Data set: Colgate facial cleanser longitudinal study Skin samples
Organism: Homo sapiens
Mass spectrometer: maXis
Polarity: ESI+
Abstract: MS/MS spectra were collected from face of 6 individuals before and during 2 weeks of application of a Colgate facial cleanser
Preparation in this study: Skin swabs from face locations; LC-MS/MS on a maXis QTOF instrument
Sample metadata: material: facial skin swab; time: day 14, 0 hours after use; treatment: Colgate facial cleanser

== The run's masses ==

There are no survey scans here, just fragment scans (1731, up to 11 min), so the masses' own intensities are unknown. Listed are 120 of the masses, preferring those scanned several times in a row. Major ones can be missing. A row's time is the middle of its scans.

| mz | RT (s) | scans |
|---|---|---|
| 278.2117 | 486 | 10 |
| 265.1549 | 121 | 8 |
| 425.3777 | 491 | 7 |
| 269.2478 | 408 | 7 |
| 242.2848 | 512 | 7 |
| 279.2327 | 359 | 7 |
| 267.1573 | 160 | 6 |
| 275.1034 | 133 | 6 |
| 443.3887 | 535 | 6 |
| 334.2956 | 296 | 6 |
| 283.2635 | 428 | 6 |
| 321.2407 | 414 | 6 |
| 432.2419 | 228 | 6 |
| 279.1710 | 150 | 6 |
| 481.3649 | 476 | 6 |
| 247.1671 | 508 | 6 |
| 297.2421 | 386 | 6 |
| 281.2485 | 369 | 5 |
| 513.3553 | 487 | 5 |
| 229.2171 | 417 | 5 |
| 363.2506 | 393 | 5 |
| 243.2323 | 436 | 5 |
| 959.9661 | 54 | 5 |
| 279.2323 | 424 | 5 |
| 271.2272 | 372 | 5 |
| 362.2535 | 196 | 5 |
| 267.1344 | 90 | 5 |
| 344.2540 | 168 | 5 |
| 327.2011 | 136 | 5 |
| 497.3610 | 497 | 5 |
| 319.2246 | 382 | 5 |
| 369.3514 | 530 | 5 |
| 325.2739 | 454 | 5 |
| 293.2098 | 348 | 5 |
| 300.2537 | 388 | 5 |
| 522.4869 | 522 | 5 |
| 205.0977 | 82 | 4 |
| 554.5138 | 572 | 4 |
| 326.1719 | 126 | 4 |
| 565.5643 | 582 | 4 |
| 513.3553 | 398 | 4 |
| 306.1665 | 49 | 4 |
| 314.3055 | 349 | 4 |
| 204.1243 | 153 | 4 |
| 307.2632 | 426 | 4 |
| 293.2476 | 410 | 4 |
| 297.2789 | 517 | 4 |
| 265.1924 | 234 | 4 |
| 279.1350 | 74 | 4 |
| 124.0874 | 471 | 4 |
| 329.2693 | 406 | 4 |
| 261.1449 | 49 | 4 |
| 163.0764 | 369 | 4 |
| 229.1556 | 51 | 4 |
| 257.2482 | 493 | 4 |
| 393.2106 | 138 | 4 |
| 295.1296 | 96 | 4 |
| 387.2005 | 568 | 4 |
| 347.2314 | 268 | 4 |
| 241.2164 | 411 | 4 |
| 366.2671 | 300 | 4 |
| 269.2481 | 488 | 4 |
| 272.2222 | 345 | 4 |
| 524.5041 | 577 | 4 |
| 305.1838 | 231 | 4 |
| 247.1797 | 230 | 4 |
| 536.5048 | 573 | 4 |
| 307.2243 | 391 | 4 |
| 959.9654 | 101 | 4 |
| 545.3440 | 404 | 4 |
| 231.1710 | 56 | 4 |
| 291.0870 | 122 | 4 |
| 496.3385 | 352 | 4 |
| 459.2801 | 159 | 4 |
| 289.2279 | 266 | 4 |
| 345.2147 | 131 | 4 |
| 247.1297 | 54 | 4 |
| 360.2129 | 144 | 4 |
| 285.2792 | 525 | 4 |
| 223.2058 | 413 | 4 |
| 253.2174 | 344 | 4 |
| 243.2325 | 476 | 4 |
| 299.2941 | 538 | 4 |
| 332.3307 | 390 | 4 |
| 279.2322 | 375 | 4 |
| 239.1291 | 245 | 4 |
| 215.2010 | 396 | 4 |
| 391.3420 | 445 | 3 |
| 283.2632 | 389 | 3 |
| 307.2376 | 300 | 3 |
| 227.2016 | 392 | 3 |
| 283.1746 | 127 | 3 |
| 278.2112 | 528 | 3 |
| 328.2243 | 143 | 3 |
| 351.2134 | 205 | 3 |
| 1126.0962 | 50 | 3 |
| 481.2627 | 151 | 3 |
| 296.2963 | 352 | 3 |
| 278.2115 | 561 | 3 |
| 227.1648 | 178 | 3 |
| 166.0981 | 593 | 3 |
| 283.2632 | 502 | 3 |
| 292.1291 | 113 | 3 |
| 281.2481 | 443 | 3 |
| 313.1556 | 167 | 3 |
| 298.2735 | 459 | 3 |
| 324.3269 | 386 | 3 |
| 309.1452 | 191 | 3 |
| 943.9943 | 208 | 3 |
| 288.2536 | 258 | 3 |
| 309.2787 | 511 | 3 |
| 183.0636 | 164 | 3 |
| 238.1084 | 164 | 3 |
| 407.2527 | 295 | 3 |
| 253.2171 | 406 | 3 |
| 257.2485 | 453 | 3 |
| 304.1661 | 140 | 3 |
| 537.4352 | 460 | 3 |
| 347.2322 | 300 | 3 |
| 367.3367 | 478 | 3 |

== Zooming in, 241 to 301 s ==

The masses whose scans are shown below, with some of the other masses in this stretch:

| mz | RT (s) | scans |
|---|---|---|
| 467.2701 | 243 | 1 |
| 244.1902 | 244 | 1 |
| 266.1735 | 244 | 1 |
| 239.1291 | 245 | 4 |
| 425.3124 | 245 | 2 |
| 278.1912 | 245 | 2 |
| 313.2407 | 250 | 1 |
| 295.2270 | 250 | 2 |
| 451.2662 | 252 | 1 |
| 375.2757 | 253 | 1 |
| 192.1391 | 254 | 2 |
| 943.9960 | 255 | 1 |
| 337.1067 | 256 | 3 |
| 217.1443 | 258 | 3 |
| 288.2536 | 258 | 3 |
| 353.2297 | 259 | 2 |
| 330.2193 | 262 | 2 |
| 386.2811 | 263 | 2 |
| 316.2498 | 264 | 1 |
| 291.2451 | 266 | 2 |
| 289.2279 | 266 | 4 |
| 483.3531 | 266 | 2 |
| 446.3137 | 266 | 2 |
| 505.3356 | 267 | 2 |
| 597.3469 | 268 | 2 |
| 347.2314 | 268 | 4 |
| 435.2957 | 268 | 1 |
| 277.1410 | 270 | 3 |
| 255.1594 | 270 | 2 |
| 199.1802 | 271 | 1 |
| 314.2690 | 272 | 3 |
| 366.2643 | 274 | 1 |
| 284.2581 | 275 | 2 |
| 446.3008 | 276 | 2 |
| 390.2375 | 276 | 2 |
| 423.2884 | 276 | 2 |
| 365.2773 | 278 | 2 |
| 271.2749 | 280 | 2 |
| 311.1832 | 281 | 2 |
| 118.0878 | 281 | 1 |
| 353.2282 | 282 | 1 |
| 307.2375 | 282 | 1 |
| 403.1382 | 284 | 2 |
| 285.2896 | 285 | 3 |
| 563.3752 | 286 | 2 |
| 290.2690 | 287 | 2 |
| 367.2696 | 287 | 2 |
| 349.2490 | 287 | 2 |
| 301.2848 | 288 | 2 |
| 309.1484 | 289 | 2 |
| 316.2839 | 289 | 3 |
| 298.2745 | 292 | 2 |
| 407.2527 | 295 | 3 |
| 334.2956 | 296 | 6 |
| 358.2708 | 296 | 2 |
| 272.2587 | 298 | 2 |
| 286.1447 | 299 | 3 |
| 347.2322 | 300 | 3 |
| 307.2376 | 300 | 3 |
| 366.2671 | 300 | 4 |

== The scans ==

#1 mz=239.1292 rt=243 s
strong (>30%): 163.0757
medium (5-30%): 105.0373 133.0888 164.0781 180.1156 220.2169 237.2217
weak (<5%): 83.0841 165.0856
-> Likely formula C13H18O4 ([M+H]+, ion C13H19O4+). Confidence 0.89. Likely class: Benzene and substituted derivatives. A better scan would help confirm this.
Chance of each structure for C13H18O4 [M+H]+:
- 1-(2-hydroxypropoxy)propan-2-yl benzoate, CC(O)COCC(C)OC(=O)c1ccccc1: 16%
- 1-(1-hydroxypropan-2-yloxy)propan-2-yl benzoate, CC(CO)OCC(C)OC(=O)c1ccccc1: 7%
- 2-(2-hydroxypropoxy)propyl benzoate, CC(O)COC(C)COC(=O)c1ccccc1: 7%
- 3-(3-hydroxypropoxy)propyl benzoate, O=C(OCCCOCCCO)c1ccccc1: 5%
- 2-(1-hydroxypropan-2-yloxy)propyl benzoate, CC(CO)OC(C)COC(=O)c1ccccc1: 4%
- not listed: 61%
Annotated peaks:
- 83.0841 = C6H11+ (C7H8O4 lost)
- 163.0757 = C10H11O2+ (C3H8O2 lost)

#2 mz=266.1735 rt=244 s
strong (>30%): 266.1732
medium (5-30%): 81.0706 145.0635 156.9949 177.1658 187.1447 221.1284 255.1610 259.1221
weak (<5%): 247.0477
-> Ion formula probably C15H24NO3+. A better scan would help confirm this.

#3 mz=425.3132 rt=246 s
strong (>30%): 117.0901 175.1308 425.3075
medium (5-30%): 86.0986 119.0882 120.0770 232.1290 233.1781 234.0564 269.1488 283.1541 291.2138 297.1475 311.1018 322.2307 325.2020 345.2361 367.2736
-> Ion formula probably C21H45O8+. A better scan would help confirm this. Some main peaks are unassigned, so the spectrum may be mixed.

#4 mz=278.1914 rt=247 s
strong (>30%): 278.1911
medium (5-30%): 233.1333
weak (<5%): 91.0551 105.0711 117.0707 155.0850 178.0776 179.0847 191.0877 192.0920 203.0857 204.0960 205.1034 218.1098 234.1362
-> Ion formula probably C20H24N+. A better scan would help confirm this. Confidence 0.88.
Annotated peaks:
- 91.0551 = C7H7+ (C13H17N lost)
- 117.0707 = C9H9+ (C11H15N lost)
- 155.0850 = C12H11+ (C8H13N lost)
- 179.0847 = C14H11+ (C6H13N lost)
- 233.1333 = C18H17+ (C2H7N lost)
- 278.1911 = precursor

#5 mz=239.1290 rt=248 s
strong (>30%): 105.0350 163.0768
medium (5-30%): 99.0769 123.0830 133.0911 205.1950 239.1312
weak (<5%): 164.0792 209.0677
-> Ion formula probably C13H19O4+. A better scan would help confirm this.

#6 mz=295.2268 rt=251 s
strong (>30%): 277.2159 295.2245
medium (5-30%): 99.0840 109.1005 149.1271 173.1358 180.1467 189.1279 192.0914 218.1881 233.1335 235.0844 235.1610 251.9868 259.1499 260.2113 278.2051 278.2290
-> Composition C18H31O3+; not identified further.

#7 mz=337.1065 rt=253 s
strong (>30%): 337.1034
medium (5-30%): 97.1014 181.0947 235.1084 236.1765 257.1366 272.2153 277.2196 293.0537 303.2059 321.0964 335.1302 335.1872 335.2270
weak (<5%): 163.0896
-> Ion formula probably C18H18NaO5+. This ion alone may not settle the call.

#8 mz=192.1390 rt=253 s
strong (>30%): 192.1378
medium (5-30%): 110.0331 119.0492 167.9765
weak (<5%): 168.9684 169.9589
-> Ion formula probably C12H18NO+.

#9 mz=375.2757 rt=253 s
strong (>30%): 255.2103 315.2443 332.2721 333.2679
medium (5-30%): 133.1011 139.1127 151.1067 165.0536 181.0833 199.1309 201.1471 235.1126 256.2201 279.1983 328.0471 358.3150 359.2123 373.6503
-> Precursor loses HNCO to 332.2721. Small ions: 151.1067 C5H15N2O3+, 139.1127 C9H15O+, 133.1011 C10H13+.

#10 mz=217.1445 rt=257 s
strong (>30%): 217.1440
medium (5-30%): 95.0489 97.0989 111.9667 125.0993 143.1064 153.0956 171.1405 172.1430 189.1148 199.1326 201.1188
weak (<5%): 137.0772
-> Composition C11H21O4+; not identified further. A better scan would help confirm this.

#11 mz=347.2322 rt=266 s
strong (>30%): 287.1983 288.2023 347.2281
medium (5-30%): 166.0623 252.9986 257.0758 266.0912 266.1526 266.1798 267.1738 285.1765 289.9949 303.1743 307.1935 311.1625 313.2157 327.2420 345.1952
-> Ion formula probably C20H31N2O3+.

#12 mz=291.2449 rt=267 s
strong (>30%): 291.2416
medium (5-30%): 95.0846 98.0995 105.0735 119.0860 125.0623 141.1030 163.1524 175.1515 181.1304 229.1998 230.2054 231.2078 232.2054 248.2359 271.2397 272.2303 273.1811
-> Precursor loses HF to 271.2397. Small ions: 141.1030 C7H13N2O+, 119.0860 C9H11+.

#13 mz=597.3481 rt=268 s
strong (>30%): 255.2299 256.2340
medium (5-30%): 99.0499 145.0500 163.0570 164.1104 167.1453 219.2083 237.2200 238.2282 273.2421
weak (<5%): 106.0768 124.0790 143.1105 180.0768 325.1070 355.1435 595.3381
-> Ion formula probably C28H53O13+. A better scan would help confirm this. Confidence 0.90.
Chance of each structure for C28H52O13 [M+H]+:
- COC(=O)CCCCCCCCCCCCCCOC1OC(CO)C(OC2OC(CO)C(O)C(O)C2O)C(O)C1O: 11%
- CC(CCCCCCCCCCCCCC(=O)O)OC1OC(CO)C(O)C(O)C1OC1OC(CO)C(O)C(O)C1O: 9%
- COC(=O)CCCCCCCCCCCCCCOC1OC(COC2OC(CO)C(O)C(O)C2O)C(O)C(O)C1O: 8%
- O=C(O)CCCCCCCCCCCCCCCOC1OC(CO)C(O)C(O)C1OC1OC(CO)C(O)C(O)C1O: 5%
- CCCCCCCC(O)C(CCCCCC)C(=O)OCC1OC(OC2OC(CO)C(O)C(O)C2O)C(O)C(O)C1O: 4%
- not listed: 63%
Annotated peaks:
- 145.0500 = C6H9O4+
- 237.2200 = C16H29O+
- 255.2299 = C16H31O2+
- 273.2421 = C16H33O3+

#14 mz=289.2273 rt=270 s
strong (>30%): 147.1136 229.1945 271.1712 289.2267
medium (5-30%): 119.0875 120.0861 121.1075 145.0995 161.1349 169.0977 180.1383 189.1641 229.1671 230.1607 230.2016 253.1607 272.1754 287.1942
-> Ion formula probably C18H29N2O+. A better scan would help confirm this. Some main peaks are unassigned, so the spectrum may be mixed.

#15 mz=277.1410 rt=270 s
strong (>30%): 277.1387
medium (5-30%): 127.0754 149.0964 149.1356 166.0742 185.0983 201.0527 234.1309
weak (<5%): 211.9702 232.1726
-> Ion formula probably C14H22NaO4+. A better scan would help confirm this.

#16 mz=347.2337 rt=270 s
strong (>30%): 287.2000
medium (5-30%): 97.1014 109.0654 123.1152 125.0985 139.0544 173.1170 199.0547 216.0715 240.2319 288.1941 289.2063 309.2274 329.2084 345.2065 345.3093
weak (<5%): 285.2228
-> Ion formula probably C20H31N2O3+. A better scan would help confirm this. Confidence 0.71.
Annotated peaks:
- 97.1014 = C7H13+
- 109.0654 = C7H9O+
- 139.0544 = C11H7+
- 173.1170 = C9H17O3+ (C11H14N2 lost)
- 287.2000 = C19H27O2+ (CH4N2O lost)
- 288.1941 = C18H26NO2+ (C2H5NO lost)

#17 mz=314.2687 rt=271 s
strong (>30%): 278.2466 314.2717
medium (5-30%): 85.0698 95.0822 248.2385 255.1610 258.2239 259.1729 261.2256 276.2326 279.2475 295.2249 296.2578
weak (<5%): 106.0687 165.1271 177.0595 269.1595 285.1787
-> Composition C18H36NO3+; not identified further. A better scan would help confirm this. Confidence 0.93.
Annotated peaks:
- 165.1271 = C11H17O+
- 248.2385 = C17H30N+
- 278.2466 = C18H32NO+ (2 H2O lost)
- 296.2578 = C18H34NO2+ (H2O lost)
- 314.2717 = precursor

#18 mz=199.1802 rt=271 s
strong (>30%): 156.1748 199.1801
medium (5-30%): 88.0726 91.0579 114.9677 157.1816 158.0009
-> Ion formula probably C11H23N2O+. Confidence 0.52.
Chance of each structure for C11H22N2O [M+H]+:
- 4,5-dibutylimidazolidin-2-one, CCCCC1NC(=O)NC1CCCC: 11%
- not listed: 89%
Annotated peaks:
- 156.1748 = C10H22N+ (HNCO lost)
- 199.1801 = precursor

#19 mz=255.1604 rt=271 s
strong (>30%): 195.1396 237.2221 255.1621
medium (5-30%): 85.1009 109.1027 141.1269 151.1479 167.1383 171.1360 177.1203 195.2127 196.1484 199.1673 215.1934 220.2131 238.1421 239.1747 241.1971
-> Precursor loses C2H4O2 to 195.1396, C6H10O4 to 109.1027. Small ions: 151.1479 C11H19+, 85.1009 C6H13+.

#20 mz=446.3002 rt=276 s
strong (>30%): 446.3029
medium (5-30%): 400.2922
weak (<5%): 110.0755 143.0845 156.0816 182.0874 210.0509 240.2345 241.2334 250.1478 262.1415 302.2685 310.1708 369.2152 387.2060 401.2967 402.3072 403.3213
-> Ion formula probably C25H40N3O4+.

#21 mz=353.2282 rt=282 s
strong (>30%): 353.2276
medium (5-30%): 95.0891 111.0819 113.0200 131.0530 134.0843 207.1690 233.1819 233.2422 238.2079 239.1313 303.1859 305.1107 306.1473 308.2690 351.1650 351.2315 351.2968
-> Ion formula probably C18H34NaO5+. This ion alone may not settle the call. Some main peaks are unassigned, so the spectrum may be mixed.

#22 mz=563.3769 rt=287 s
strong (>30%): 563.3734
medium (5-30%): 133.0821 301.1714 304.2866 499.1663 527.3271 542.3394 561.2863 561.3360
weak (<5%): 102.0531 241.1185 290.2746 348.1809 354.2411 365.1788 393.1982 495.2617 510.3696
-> Composition C27H56NaO10+; not identified further. This ion alone may not settle the call.

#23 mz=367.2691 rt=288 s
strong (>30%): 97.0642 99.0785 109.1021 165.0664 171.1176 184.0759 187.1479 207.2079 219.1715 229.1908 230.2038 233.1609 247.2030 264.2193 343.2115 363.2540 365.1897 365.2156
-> Small ions: 109.1021 C8H13+.

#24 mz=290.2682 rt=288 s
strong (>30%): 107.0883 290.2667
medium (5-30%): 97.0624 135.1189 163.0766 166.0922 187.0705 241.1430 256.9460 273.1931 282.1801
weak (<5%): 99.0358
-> Ion formula probably C16H36NO3+. A better scan would help confirm this. Some main peaks are unassigned, so the spectrum may be mixed.

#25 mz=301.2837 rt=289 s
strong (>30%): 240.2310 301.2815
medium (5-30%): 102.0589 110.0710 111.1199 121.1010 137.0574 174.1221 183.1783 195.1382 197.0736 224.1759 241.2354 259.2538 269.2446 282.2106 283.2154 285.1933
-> Not annotated.

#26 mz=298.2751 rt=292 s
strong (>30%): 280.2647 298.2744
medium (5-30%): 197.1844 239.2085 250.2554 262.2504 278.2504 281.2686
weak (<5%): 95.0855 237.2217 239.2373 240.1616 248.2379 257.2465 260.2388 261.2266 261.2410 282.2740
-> A weak lead: SPB 18:2;O2, C18H35NO2, [M+H]+. Confidence 0.60.
Annotated peaks:
- 248.2379 = C17H30N+
- 262.2504 = C18H32N+ (2 H2O lost)
- 280.2647 = C18H34NO+ (H2O lost)
- 298.2744 = precursor

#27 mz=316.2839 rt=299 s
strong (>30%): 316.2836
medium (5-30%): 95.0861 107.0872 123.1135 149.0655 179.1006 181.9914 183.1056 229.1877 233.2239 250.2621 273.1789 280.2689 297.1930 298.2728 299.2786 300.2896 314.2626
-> Likely formula C18H37NO3 ([M+H]+, ion C18H38NO3+).

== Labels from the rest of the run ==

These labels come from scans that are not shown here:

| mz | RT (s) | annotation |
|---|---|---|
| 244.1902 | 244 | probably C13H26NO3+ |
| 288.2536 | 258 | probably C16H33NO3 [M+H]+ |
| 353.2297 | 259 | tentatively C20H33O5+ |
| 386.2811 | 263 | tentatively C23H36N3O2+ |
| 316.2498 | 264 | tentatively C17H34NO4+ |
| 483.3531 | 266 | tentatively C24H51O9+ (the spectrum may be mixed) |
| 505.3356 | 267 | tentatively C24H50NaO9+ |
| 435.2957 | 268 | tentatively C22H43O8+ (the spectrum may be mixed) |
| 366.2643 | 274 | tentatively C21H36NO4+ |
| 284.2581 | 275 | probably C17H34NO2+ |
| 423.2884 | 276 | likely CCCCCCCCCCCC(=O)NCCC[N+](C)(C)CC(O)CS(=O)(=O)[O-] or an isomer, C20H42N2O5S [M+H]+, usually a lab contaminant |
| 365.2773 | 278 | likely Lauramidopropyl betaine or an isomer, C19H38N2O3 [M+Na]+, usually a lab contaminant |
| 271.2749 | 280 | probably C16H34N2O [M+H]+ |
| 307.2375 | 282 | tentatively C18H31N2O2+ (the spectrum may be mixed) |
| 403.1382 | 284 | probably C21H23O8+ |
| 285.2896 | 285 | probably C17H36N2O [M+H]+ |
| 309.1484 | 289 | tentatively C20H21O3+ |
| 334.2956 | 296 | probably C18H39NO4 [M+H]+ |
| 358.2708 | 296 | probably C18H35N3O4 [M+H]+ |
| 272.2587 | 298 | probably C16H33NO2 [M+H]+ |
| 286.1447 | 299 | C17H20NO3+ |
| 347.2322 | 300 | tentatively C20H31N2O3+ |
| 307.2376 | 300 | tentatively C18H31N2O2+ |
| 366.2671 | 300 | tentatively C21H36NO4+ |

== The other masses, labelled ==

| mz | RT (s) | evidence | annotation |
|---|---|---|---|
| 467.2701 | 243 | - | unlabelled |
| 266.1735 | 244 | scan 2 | tentatively C15H24NO3+ |
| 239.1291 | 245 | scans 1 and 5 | probably C13H18O4 [M+H]+ |
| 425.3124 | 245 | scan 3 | tentatively C21H45O8+ (the spectrum may be mixed) |
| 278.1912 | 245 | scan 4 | tentatively C20H24N+ |
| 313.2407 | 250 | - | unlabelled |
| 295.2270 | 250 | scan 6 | probably C18H31O3+ |
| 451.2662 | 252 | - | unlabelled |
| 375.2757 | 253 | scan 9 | unlabelled |
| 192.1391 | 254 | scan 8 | tentatively C12H18NO+ |
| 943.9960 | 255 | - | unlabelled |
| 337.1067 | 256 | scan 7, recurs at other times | tentatively C18H18NaO5+ (perhaps background, or a peak's tail) |
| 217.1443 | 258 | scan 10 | probably C11H21O4+ |
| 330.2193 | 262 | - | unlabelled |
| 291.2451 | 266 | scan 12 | unlabelled |
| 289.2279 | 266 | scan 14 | tentatively C18H29N2O+ (the spectrum may be mixed) |
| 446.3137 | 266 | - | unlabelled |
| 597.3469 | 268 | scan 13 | tentatively C28H53O13+ |
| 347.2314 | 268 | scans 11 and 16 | tentatively C20H31N2O3+ |
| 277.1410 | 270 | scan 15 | tentatively C14H22NaO4+ |
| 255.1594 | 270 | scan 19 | unlabelled |
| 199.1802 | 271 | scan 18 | tentatively C11H23N2O+ |
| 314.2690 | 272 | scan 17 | probably C18H36NO3+ |
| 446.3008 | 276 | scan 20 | tentatively C25H40N3O4+ |
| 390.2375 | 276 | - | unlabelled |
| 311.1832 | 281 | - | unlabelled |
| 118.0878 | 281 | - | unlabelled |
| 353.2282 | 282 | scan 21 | tentatively C18H34NaO5+ (the spectrum may be mixed) |
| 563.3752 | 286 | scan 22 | probably C27H56NaO10+ |
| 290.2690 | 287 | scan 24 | tentatively C16H36NO3+ (the spectrum may be mixed) |
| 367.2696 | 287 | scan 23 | unlabelled |
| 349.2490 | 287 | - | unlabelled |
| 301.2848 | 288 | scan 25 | unlabelled |
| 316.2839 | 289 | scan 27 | probably C18H37NO3 [M+H]+ |
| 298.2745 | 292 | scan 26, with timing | tentatively SPB 18:2;O2, C18H35NO2 [M+H]+, though it may just be [M+H-H2O]+ of the molecule that gives 316.2839 (C18H37NO3) |
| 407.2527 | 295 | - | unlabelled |